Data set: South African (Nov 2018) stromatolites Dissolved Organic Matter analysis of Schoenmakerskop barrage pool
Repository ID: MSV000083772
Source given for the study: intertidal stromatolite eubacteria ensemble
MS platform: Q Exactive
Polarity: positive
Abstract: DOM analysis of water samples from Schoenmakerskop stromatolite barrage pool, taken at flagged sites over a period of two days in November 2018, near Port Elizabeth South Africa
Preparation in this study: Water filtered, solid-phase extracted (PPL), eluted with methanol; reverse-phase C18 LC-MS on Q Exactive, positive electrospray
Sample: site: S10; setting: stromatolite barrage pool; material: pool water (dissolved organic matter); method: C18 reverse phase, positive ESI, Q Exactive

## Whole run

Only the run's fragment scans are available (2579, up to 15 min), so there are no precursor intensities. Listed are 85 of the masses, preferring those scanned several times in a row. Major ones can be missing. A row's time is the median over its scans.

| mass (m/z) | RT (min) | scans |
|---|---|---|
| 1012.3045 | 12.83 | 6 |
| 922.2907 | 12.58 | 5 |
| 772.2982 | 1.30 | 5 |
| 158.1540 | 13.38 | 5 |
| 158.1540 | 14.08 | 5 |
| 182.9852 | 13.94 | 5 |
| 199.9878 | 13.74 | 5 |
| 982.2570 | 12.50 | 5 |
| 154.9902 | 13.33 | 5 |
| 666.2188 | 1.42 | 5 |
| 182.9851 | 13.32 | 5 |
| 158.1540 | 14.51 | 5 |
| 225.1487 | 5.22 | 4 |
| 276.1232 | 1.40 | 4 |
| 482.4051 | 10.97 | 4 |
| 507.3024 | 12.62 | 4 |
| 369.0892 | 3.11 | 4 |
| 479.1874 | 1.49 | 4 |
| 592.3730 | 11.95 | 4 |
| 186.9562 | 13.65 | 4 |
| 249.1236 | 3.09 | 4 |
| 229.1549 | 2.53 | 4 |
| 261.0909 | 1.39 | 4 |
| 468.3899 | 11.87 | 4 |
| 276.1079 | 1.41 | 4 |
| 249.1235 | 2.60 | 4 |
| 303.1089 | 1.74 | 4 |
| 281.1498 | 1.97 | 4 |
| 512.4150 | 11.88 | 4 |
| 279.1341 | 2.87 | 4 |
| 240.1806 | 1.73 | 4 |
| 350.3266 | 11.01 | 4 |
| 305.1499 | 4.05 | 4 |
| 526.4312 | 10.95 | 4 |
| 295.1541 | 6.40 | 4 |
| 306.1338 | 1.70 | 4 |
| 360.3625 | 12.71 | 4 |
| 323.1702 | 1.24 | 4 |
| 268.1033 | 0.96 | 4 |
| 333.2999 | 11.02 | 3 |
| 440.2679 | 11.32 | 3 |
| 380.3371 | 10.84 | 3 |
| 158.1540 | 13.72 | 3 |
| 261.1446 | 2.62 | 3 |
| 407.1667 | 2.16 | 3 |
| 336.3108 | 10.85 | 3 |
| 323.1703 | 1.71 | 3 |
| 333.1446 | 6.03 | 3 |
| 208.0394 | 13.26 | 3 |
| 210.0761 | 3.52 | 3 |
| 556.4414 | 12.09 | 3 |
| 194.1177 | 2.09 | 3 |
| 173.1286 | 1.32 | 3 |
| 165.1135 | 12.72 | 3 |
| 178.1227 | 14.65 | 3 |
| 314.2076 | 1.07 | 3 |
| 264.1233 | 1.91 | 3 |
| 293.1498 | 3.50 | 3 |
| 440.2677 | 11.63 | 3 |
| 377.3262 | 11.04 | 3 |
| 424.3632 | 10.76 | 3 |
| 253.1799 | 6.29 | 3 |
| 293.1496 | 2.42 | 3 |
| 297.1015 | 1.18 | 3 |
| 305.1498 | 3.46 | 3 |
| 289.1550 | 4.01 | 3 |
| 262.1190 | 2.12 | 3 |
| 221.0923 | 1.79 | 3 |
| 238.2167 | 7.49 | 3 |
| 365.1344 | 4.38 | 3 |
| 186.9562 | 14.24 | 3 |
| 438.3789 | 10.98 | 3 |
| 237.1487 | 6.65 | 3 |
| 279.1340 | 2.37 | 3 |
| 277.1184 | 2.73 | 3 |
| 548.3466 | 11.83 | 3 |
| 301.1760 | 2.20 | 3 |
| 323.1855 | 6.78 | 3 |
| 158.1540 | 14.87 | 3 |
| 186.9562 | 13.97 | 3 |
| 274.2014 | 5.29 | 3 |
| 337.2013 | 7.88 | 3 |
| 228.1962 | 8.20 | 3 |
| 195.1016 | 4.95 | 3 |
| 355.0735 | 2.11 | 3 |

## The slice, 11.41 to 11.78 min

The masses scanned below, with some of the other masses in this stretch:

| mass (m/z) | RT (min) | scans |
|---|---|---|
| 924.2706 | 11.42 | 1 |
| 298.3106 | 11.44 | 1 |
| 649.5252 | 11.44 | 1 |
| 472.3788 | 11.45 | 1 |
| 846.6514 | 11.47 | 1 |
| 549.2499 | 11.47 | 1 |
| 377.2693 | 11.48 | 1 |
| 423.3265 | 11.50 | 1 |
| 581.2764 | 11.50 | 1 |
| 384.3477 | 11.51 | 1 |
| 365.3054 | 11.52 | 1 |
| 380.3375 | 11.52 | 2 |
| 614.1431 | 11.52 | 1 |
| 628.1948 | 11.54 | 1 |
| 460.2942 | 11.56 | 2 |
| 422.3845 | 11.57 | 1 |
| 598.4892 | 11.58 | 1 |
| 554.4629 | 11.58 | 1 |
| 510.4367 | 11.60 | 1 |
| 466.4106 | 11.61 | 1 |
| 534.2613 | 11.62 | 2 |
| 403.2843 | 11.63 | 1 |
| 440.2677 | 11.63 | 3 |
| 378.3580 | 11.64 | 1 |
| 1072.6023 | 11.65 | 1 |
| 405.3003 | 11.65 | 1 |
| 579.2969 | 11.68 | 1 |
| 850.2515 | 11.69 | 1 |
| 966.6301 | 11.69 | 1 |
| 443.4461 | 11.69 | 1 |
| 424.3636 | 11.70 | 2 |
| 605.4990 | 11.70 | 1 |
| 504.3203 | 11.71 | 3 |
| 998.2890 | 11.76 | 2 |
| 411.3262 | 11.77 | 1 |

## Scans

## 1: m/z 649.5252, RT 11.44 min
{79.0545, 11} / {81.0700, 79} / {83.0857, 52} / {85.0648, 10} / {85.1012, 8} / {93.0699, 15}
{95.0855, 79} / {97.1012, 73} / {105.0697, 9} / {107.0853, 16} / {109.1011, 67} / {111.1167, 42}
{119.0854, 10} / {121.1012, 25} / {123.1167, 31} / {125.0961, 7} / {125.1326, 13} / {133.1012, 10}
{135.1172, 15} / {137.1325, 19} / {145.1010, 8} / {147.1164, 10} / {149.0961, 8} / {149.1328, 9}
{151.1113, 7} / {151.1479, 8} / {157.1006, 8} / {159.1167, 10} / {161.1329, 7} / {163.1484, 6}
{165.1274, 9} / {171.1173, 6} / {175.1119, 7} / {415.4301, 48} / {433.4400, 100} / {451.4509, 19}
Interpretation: Composition C36H73O9+; not identified further. Class: Fatty Acyls.
Annotated peaks: 451.4509 = C30H59O2+; 175.1119 = C12H15O+; 171.1173 = C13H15+; 165.1274 = C11H17O+; 163.1484 = C12H19+; 161.1329 = C12H17+; 159.1167 = C12H15+; 157.1006 = C12H13+; 151.1479 = C11H19+; 151.1113 = C10H15O+; 149.1328 = C11H17+; 149.0961 = C10H13O+; 147.1164 = C11H15+; 145.1010 = C11H13+; 137.1325 = C10H17+; 135.1172 = C10H15+; 133.1012 = C10H13+; 125.1326 = C9H17+; 125.0961 = C8H13O+; 123.1167 = C9H15+; 119.0854 = C9H11+; 111.1167 = C8H15+; 109.1011 = C8H13+; 107.0853 = C8H11+; 105.0697 = C8H9+; 97.1012 = C7H13+; 95.0855 = C7H11+; 93.0699 = C7H9+; 85.1012 = C6H13+; 85.0648 = C5H9O+; 83.0857 = C6H11+; 81.0700 = C6H9+; 79.0545 = C6H7+

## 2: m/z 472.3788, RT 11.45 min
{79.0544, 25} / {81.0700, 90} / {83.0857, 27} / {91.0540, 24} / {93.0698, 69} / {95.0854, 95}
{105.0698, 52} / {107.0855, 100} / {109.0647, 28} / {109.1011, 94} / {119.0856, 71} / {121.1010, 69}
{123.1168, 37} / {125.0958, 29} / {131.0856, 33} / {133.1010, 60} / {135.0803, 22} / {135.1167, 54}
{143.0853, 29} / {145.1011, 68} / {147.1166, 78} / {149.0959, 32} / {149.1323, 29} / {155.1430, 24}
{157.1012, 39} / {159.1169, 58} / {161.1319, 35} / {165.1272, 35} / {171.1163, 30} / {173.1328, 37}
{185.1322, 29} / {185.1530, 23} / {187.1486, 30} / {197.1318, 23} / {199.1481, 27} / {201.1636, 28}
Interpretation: Composition C30H50NO3+; not identified further.
Annotated peaks: 201.1636 = C15H21+; 199.1481 = C15H19+; 197.1318 = C15H17+; 187.1486 = C14H19+; 185.1530 = C11H21O2+; 185.1322 = C14H17+; 173.1328 = C13H17+; 171.1163 = C13H15+; 165.1272 = C11H17O+; 161.1319 = C12H17+; 159.1169 = C12H15+; 157.1012 = C12H13+; 155.1430 = C10H19O+; 149.1323 = C11H17+; 149.0959 = C10H13O+; 147.1166 = C11H15+; 145.1011 = C11H13+; 143.0853 = C11H11+; 135.1167 = C10H15+; 135.0803 = C9H11O+; 133.1010 = C10H13+; 131.0856 = C10H11+; 125.0958 = C8H13O+; 123.1168 = C9H15+; 119.0856 = C9H11+; 109.1011 = C8H13+; 109.0647 = C7H9O+; 107.0855 = C8H11+; 105.0698 = C8H9+; 95.0854 = C7H11+; 93.0698 = C7H9+; 91.0540 = C7H7+; 83.0857 = C6H11+; 81.0700 = C6H9+; 79.0544 = C6H7+

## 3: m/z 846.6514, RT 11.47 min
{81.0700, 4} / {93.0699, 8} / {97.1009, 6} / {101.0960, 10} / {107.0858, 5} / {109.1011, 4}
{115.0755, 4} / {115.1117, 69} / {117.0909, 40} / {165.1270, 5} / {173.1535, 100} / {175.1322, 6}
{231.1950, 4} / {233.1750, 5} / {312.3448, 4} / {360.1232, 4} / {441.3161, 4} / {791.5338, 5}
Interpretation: Likely formula C43H88O14 ([M+NH4]+, ion C43H92NO14+). Class: Organooxygen compounds.
Candidates for C43H88O14 [M+NH4]+, with the chance of each: CCCCOCC(C)OCC(C)OCC(C)OCC(C)OCC(C)OCC(C)OCC(C)OCC(C)OCC(C)OCC(C)OCC(C)OCC(C)OCC(C)O (in silico) (17%); CCCCOC(C)COC(C)COC(C)COC(C)COC(C)COC(C)COC(C)COC(C)COC(C)COC(C)COC(C)COC(C)COC(C)CO (9%); none of these (74%)
Annotated peaks: 233.1750 = C12H25O4+; 231.1950 = C13H27O3+; 175.1322 = C9H19O3+; 173.1535 = C10H21O2+; 165.1270 = C11H17O+; 117.0909 = C6H13O2+; 115.1117 = C7H15O+; 115.0755 = C6H11O2+; 107.0858 = C8H11+; 101.0960 = C6H13O+; 97.1009 = C7H13+; 93.0699 = C7H9+

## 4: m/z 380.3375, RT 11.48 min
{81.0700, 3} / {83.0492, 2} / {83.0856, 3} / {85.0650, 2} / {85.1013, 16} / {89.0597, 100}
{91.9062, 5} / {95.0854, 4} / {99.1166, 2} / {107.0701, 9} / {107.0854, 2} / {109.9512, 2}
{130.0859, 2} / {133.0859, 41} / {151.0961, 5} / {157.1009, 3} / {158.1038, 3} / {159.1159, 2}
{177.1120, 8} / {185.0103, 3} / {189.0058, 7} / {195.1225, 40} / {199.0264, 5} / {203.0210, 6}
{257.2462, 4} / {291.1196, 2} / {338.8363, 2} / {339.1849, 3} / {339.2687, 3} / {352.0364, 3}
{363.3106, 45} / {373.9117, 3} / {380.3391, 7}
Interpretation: [M+NH4]+ of C20H42O5; probably 3,6,9,12-Tetraoxatetracosan-1-ol, CCCCCCCCCCCCOCCOCCOCCOCCO or a near isomer. Class: Organooxygen compounds.
Annotated peaks: 380.3391 = C20H46NO5+ precursor; 363.3106 = C20H43O5+ loss of NH3; 195.1225 = C8H19O5+; 151.0961 = C6H15O4+; 107.0701 = C4H11O3+; 95.0854 = C7H11+; 85.1013 = C6H13+

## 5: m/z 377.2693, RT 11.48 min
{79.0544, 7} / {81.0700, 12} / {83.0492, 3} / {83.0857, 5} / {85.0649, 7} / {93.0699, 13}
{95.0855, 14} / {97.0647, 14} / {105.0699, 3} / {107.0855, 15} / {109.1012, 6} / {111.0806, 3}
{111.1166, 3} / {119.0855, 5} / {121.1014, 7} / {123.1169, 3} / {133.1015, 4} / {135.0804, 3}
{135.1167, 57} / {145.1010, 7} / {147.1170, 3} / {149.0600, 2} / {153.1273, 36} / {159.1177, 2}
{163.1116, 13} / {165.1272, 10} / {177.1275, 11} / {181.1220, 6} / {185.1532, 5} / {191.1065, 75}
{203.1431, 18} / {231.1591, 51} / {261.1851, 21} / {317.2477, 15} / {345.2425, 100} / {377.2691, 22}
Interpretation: Composition C23H37O4+; not identified further.
Annotated peaks: 377.2691 = C23H37O4+ precursor; 345.2425 = C22H33O3+ loss of CH4O; 317.2477 = C21H33O2+ loss of C2H4O2; 261.1851 = C17H25O2+; 231.1591 = C12H23O4+; 203.1431 = C14H19O+; 191.1065 = C12H15O2+; 185.1532 = C11H21O2+; 181.1220 = C11H17O2+; 177.1275 = C12H17O+; 165.1272 = C11H17O+; 163.1116 = C11H15O+; 153.1273 = C10H17O+; 145.1010 = C11H13+; 135.1167 = C10H15+; 119.0855 = C9H11+; 109.1012 = C8H13+; 107.0855 = C8H11+; 97.0647 = C6H9O+; 95.0855 = C7H11+; 93.0699 = C7H9+; 85.0649 = C5H9O+; 83.0857 = C6H11+; 81.0700 = C6H9+; 79.0544 = C6H7+

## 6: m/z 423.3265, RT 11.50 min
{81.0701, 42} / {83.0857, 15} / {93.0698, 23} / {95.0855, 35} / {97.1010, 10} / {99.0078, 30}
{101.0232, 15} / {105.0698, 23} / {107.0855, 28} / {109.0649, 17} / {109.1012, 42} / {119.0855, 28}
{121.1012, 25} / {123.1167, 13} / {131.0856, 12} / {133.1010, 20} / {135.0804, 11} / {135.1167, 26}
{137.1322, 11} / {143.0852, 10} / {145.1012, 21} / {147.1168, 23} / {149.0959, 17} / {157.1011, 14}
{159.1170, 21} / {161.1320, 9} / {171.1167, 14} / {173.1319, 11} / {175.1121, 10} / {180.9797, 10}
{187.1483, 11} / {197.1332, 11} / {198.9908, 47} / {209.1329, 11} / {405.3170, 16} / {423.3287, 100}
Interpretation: Low-mass fragments fit 173.1319 C13H17+, 171.1167 C13H15+, 161.1320 C12H17+, 159.1170 C12H15+, 157.1011 C12H13+, 149.0959 C10H13O+, 147.1168 C11H15+, 145.1012 C11H13+, 143.0852 C11H11+, 137.1322 C10H17+, 135.1167 C10H15+, 135.0804 C9H11O+, 133.1010 C10H13+, 131.0856 C10H11+, 123.1167 C9H15+, 119.0855 C9H11+, 109.1012 C8H13+, 109.0649 C7H9O+, 107.0855 C8H11+, 105.0698 C8H9+, 101.0232 C4H5O3+, 99.0078 C4H3O3+, 97.1010 C7H13+, 95.0855 C7H11+, 93.0698 C7H9+, 83.0857 C6H11+, 81.0701 C6H9+.

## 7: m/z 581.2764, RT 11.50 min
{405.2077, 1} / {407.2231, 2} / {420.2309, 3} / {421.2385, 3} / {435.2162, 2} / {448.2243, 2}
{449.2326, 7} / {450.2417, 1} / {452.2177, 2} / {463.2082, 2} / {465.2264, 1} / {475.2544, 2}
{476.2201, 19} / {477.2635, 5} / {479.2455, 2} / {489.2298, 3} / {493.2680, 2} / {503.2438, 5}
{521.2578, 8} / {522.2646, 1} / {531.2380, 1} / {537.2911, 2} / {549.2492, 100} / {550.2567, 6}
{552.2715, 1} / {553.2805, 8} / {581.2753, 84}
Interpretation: Likely formula C34H36N4O5 ([M+H]+, ion C34H37N4O5+). Class: Tetrapyrroles and derivatives.
Candidates for C34H36N4O5 [M+H]+, with the chance of each: C=CC1=C(C)c2cc3nc(c4c5[nH]c(cc6[nH]c(cc1n2)C(C)C6CC)c(C)c5C(=O)OC4=O)C(CCC(=O)OC)C3C (33%); none of these (67%)
Annotated peaks: 581.2753 = C34H37N4O5+ precursor; 553.2805 = C33H37N4O4+ loss of CO; 549.2492 = C33H33N4O4+ loss of CH4O; 503.2438 = C32H31N4O2+ loss of C2H6O3; 476.2201 = C30H28N4O2+•

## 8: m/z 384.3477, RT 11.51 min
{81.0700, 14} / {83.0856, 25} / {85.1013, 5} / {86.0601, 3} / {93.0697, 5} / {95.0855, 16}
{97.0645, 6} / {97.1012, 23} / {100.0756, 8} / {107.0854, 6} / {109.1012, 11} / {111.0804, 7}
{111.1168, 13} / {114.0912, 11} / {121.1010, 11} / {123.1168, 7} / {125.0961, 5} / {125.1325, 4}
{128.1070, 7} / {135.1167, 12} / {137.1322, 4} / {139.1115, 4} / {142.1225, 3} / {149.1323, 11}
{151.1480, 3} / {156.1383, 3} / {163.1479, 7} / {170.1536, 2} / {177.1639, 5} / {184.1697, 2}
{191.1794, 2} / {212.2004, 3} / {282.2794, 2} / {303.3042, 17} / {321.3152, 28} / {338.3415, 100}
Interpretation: Likely formula C23H45NO3 ([M+H]+, ion C23H46NO3+).
Candidates for C23H45NO3 [M+H]+, with the chance of each: 23-amino-23-oxotricosanoic acid, NC(=O)CCCCCCCCCCCCCCCCCCCCCC(=O)O (14%); none of these (86%)
Annotated peaks: 338.3415 = C22H44NO+ loss of CH2O2; 321.3152 = C22H41O+ loss of CH5NO2; 303.3042 = C22H39+; 177.1639 = C13H21+; 163.1479 = C12H19+; 149.1323 = C11H17+; 139.1115 = C9H15O+; 137.1322 = C10H17+; 135.1167 = C10H15+; 128.1070 = C7H14NO+; 125.0961 = C8H13O+; 123.1168 = C9H15+; 114.0912 = C6H12NO+; 111.1168 = C8H15+; 111.0804 = C7H11O+; 109.1012 = C8H13+; 107.0854 = C8H11+; 100.0756 = C5H10NO+; 97.1012 = C7H13+; 97.0645 = C6H9O+; 95.0855 = C7H11+; 93.0697 = C7H9+; 85.1013 = C6H13+; 83.0856 = C6H11+; 81.0700 = C6H9+

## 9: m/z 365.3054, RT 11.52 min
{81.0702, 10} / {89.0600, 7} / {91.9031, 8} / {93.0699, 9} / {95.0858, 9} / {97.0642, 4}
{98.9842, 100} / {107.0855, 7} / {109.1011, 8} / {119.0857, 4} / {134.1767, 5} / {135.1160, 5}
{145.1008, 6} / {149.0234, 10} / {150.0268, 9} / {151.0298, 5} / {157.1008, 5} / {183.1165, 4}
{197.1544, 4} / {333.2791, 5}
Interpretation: Best ion formula, uncertain: C23H41O3+. Some main peaks are unassigned, so the spectrum may be mixed.

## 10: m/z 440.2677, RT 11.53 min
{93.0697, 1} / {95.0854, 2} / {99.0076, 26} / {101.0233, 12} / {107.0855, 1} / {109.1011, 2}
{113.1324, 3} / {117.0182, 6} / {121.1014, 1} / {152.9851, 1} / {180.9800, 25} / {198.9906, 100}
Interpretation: [M+NH4]+ of C20H38O7S; best candidate, uncertain: Docusate, CCCCC(CC)COC(=O)CC(C(=O)OCC(CC)CCCC)S(=O)(=O)O. Class: Fatty Acyls.
Candidates for C20H38O7S [M+NH4]+, with the chance of each: Docusate, CCCCC(CC)COC(=O)CC(C(=O)OCC(CC)CCCC)S(=O)(=O)O (65%); 1,4-di(octan-3-yloxy)-1,4-dioxobutane-2-sulfonic acid, CCCCCC(CC)OC(=O)CC(C(=O)OC(CC)CCCCC)S(=O)(=O)O (4%); 1,4-dioctoxy-1,4-dioxobutane-2-sulfonic acid, CCCCCCCCOC(=O)CC(C(=O)OCCCCCCCC)S(=O)(=O)O (3%); none of these (28%)
Annotated peaks: 198.9906 = C4H7O7S+; 180.9800 = C4H5O6S+; 117.0182 = C4H5O4+; 101.0233 = C4H5O3+; 99.0076 = C4H3O3+

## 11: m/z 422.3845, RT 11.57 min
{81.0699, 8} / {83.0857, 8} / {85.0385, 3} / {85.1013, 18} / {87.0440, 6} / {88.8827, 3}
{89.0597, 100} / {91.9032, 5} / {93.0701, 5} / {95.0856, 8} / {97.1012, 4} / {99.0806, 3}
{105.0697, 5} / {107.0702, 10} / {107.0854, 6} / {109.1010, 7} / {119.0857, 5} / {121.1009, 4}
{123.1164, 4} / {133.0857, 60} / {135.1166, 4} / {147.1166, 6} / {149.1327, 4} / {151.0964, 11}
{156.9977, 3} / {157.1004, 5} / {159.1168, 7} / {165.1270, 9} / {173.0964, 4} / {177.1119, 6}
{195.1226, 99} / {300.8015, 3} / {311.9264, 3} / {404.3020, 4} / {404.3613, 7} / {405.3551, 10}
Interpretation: Likely formula C23H48O5 ([M+NH4]+, ion C23H52NO5+). Class: Organooxygen compounds.
Candidates for C23H48O5 [M+NH4]+, with the chance of each: 2-[2-[2-(2-pentadecoxyethoxy)ethoxy]ethoxy]ethanol, CCCCCCCCCCCCCCCOCCOCCOCCOCCO (52%); none of these (48%)
Annotated peaks: 195.1226 = C8H19O5+; 165.1270 = C11H17O+; 159.1168 = C12H15+; 151.0964 = C6H15O4+; 149.1327 = C11H17+; 147.1166 = C11H15+; 123.1164 = C9H15+; 119.0857 = C9H11+; 109.1010 = C8H13+; 107.0854 = C8H11+; 107.0702 = C4H11O3+; 105.0697 = C8H9+; 97.1012 = C7H13+; 95.0856 = C7H11+; 93.0701 = C7H9+; 87.0440 = C4H7O2+; 85.1013 = C6H13+; 83.0857 = C6H11+; 81.0699 = C6H9+

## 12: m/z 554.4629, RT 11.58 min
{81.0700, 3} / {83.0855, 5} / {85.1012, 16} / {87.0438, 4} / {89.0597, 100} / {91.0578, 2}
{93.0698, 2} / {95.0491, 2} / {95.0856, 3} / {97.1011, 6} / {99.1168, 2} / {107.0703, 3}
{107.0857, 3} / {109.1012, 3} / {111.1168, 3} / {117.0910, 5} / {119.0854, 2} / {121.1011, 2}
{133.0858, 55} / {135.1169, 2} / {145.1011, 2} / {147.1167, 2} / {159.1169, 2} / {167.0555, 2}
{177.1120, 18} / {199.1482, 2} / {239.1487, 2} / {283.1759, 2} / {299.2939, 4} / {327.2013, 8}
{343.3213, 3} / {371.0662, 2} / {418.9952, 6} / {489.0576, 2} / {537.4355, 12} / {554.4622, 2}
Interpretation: Likely formula C29H60O8 ([M+NH4]+, ion C29H64NO8+). Class: Organooxygen compounds.
Candidates for C29H60O8 [M+NH4]+, with the chance of each: CCCCCCCCCCCCCCCOCCOCCOCCOCCOCCOCCOCCO (48%); none of these (52%)
Annotated peaks: 554.4622 = C29H64NO8+ precursor; 537.4355 = C29H61O8+ loss of NH3; 327.2013 = C14H31O8+; 117.0910 = C6H13O2+; 97.1011 = C7H13+; 85.1012 = C6H13+; 83.0855 = C6H11+

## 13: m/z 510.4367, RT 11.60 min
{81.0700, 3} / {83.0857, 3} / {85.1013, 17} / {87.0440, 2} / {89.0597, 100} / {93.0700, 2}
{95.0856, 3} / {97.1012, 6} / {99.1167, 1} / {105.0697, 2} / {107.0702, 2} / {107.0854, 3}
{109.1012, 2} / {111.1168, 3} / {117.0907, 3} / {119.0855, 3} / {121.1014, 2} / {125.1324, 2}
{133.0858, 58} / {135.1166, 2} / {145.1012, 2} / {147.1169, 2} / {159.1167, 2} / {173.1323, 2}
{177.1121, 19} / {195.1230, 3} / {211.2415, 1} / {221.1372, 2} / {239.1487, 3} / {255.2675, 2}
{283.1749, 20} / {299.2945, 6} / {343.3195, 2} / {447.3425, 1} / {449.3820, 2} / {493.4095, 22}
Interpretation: Likely formula C27H56O7 ([M+NH4]+, ion C27H60NO7+). Class: Organooxygen compounds.
Candidates for C27H56O7 [M+NH4]+, with the chance of each: CCCCCCCCCCCCCCCOCCOCCOCCOCCOCCOCCO (50%); none of these (50%)
Annotated peaks: 493.4095 = C27H57O7+ loss of NH3; 283.1749 = C12H27O7+; 97.1012 = C7H13+; 85.1013 = C6H13+

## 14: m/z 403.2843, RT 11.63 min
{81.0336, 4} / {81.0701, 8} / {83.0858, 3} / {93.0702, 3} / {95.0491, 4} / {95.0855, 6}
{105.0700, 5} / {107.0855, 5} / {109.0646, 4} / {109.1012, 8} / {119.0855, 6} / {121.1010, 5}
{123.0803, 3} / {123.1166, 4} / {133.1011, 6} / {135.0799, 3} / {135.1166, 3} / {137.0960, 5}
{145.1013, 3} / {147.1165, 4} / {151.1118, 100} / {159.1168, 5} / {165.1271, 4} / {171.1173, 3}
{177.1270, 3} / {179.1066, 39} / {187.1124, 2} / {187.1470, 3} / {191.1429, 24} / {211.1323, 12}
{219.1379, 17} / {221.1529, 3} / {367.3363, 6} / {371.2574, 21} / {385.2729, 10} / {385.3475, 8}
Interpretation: Composition C25H39O4+; not identified further.
Annotated peaks: 385.2729 = C25H37O3+ loss of H2O; 371.2574 = C24H35O3+ loss of CH4O; 219.1379 = C14H19O2+; 211.1323 = C12H19O3+; 191.1429 = C13H19O+; 179.1066 = C11H15O2+; 165.1271 = C11H17O+; 159.1168 = C12H15+; 151.1118 = C10H15O+; 147.1165 = C11H15+; 137.0960 = C9H13O+; 133.1011 = C10H13+; 119.0855 = C9H11+; 109.1012 = C8H13+; 109.0646 = C7H9O+; 107.0855 = C8H11+; 105.0700 = C8H9+; 95.0855 = C7H11+; 95.0491 = C6H7O+; 81.0701 = C6H9+; 81.0336 = C5H5O+

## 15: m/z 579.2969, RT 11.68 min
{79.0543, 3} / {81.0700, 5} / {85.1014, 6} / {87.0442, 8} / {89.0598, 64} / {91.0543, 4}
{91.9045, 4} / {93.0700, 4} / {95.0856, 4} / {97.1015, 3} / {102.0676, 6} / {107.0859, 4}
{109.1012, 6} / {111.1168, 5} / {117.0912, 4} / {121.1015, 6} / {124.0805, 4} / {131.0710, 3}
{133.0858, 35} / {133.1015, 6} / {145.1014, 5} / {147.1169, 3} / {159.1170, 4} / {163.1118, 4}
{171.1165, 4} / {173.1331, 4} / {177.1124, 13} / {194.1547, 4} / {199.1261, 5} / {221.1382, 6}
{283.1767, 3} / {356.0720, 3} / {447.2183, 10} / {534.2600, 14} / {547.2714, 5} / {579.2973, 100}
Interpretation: Low-mass fragments fit 171.1165 C13H15+, 163.1118 C11H15O+, 159.1170 C12H15+, 147.1169 C11H15+, 145.1014 C11H13+, 133.1015 C10H13+, 133.0858 C6H13O3+, 117.0912 C6H13O2+, 111.1168 C8H15+, 109.1012 C8H13+, 107.0859 C8H11+, 95.0856 C7H11+, 93.0700 C7H9+, 91.0543 C7H7+, 89.0598 C4H9O2+, 87.0442 C4H7O2+, 85.1014 C6H13+, 81.0700 C6H9+, 79.0543 C6H7+. Often a marker: 133.0858 (polyethylene glycol unit), 89.0598 (polyethylene glycol unit); isomers are possible. Formula candidates: C34H43O8+ 0.16.

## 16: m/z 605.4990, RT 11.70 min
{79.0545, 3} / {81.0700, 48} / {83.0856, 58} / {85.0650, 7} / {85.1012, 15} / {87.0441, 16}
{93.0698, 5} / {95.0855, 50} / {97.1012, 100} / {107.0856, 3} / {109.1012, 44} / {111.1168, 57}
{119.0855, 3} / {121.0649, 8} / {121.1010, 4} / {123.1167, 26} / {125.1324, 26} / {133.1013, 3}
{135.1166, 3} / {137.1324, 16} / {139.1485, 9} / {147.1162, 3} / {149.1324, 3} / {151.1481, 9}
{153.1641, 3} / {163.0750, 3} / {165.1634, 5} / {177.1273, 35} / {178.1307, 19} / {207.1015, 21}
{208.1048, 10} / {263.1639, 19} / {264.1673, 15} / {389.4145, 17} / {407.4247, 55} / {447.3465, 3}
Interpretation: Tentatively CC(O)CCCCCCCCCCCCCCCCCCCCCCCC(O)CCOC1OC(CO)C(O)C(O)C1O or a related isomer (C34H68O8, [M+H]+). Class: Fatty Acyls.
Annotated peaks: 407.4247 = C28H55O+; 263.1639 = C16H23O3+; 207.1015 = C12H15O3+; 177.1273 = C12H17O+; 165.1634 = C12H21+; 151.1481 = C11H19+; 139.1485 = C10H19+; 137.1324 = C10H17+; 125.1324 = C9H17+; 123.1167 = C9H15+; 121.0649 = C8H9O+; 111.1168 = C8H15+; 109.1012 = C8H13+; 97.1012 = C7H13+; 95.0855 = C7H11+; 93.0698 = C7H9+; 87.0441 = C4H7O2+; 85.1012 = C6H13+; 85.0650 = C5H9O+; 83.0856 = C6H11+; 81.0700 = C6H9+

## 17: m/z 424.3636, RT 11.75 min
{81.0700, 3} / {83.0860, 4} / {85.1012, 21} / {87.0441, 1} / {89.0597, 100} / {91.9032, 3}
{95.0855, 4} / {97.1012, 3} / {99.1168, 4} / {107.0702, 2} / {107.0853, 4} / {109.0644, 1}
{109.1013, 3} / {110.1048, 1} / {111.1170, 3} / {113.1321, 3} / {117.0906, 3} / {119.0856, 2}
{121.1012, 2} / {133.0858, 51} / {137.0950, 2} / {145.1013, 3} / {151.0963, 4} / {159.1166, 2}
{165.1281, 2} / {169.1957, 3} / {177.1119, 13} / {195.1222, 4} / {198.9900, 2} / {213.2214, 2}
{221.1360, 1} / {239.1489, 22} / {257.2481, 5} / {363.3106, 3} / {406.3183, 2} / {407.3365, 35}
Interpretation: [M+NH4]+ of C22H46O6: Laureth-5, CCCCCCCCCCCCOCCOCCOCCOCCOCCO, or an isomer much like it. Class: Organooxygen compounds.
Candidates for C22H46O6 [M+NH4]+, with the chance of each: Laureth-5, CCCCCCCCCCCCOCCOCCOCCOCCOCCO (41%); none of these (59%)
Annotated peaks: 407.3365 = C22H47O6+ loss of NH3; 239.1489 = C10H23O6+; 195.1222 = C8H19O5+; 151.0963 = C6H15O4+; 107.0853 = C8H11+; 95.0855 = C7H11+; 85.1012 = C6H13+

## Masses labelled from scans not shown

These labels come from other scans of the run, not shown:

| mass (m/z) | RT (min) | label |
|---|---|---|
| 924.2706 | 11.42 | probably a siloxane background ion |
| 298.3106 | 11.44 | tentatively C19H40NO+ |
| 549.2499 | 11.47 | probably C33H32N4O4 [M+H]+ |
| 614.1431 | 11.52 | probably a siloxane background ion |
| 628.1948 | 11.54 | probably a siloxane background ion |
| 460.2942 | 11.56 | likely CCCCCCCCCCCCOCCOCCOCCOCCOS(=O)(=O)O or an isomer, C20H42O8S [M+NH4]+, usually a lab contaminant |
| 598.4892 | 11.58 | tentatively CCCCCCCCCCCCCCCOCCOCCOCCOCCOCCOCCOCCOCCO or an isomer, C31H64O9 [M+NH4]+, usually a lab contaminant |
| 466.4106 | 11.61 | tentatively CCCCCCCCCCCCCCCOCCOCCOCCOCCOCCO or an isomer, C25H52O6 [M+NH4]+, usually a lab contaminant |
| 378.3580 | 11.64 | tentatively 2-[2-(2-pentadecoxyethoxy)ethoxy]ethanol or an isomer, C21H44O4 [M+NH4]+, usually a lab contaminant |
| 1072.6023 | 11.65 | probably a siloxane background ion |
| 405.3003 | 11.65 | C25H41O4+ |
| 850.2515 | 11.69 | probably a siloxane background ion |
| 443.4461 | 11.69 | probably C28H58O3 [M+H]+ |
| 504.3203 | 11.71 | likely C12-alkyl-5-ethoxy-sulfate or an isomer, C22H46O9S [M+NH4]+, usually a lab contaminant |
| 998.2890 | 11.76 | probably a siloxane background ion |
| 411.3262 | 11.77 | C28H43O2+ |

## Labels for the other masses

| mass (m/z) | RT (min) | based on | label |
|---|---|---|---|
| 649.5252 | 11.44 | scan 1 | C36H73O9+ |
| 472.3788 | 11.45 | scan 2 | C30H50NO3+ |
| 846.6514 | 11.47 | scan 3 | probably C43H88O14 [M+NH4]+ |
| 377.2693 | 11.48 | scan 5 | C23H37O4+ |
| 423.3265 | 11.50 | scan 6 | unassigned |
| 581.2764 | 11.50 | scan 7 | probably C34H36N4O5 [M+H]+ |
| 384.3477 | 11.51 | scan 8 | probably C23H45NO3 [M+H]+ |
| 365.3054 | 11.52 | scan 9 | tentatively C23H41O3+ (the spectrum may be mixed) |
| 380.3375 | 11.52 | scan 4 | likely 3,6,9,12-Tetraoxatetracosan-1-ol or an isomer, C20H42O5 [M+NH4]+, usually a lab contaminant |
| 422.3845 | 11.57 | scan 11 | probably C23H48O5 [M+NH4]+, in a PEG-type series, so probably a contaminant |
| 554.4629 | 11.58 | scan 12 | probably C29H60O8 [M+NH4]+, in a PEG-type series, so probably a contaminant |
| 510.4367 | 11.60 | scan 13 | probably C27H56O7 [M+NH4]+, in a PEG-type series, so probably a contaminant |
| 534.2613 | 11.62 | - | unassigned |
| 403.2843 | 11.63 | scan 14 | C25H39O4+ |
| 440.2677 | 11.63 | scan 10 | tentatively Docusate, C20H38O7S [M+NH4]+, usually a lab contaminant |
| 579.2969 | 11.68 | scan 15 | unassigned |
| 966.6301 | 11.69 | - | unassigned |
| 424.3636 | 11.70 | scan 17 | Laureth-5 or an isomer, C22H46O6 [M+NH4]+, usually a lab contaminant |
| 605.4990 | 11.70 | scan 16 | tentatively CC(O)CCCCCCCCCCCCCCCCCCCCCCCC(O)CCOC1OC(CO)C(O)C(O)C1O or an isomer, C34H68O8 [M+H]+ |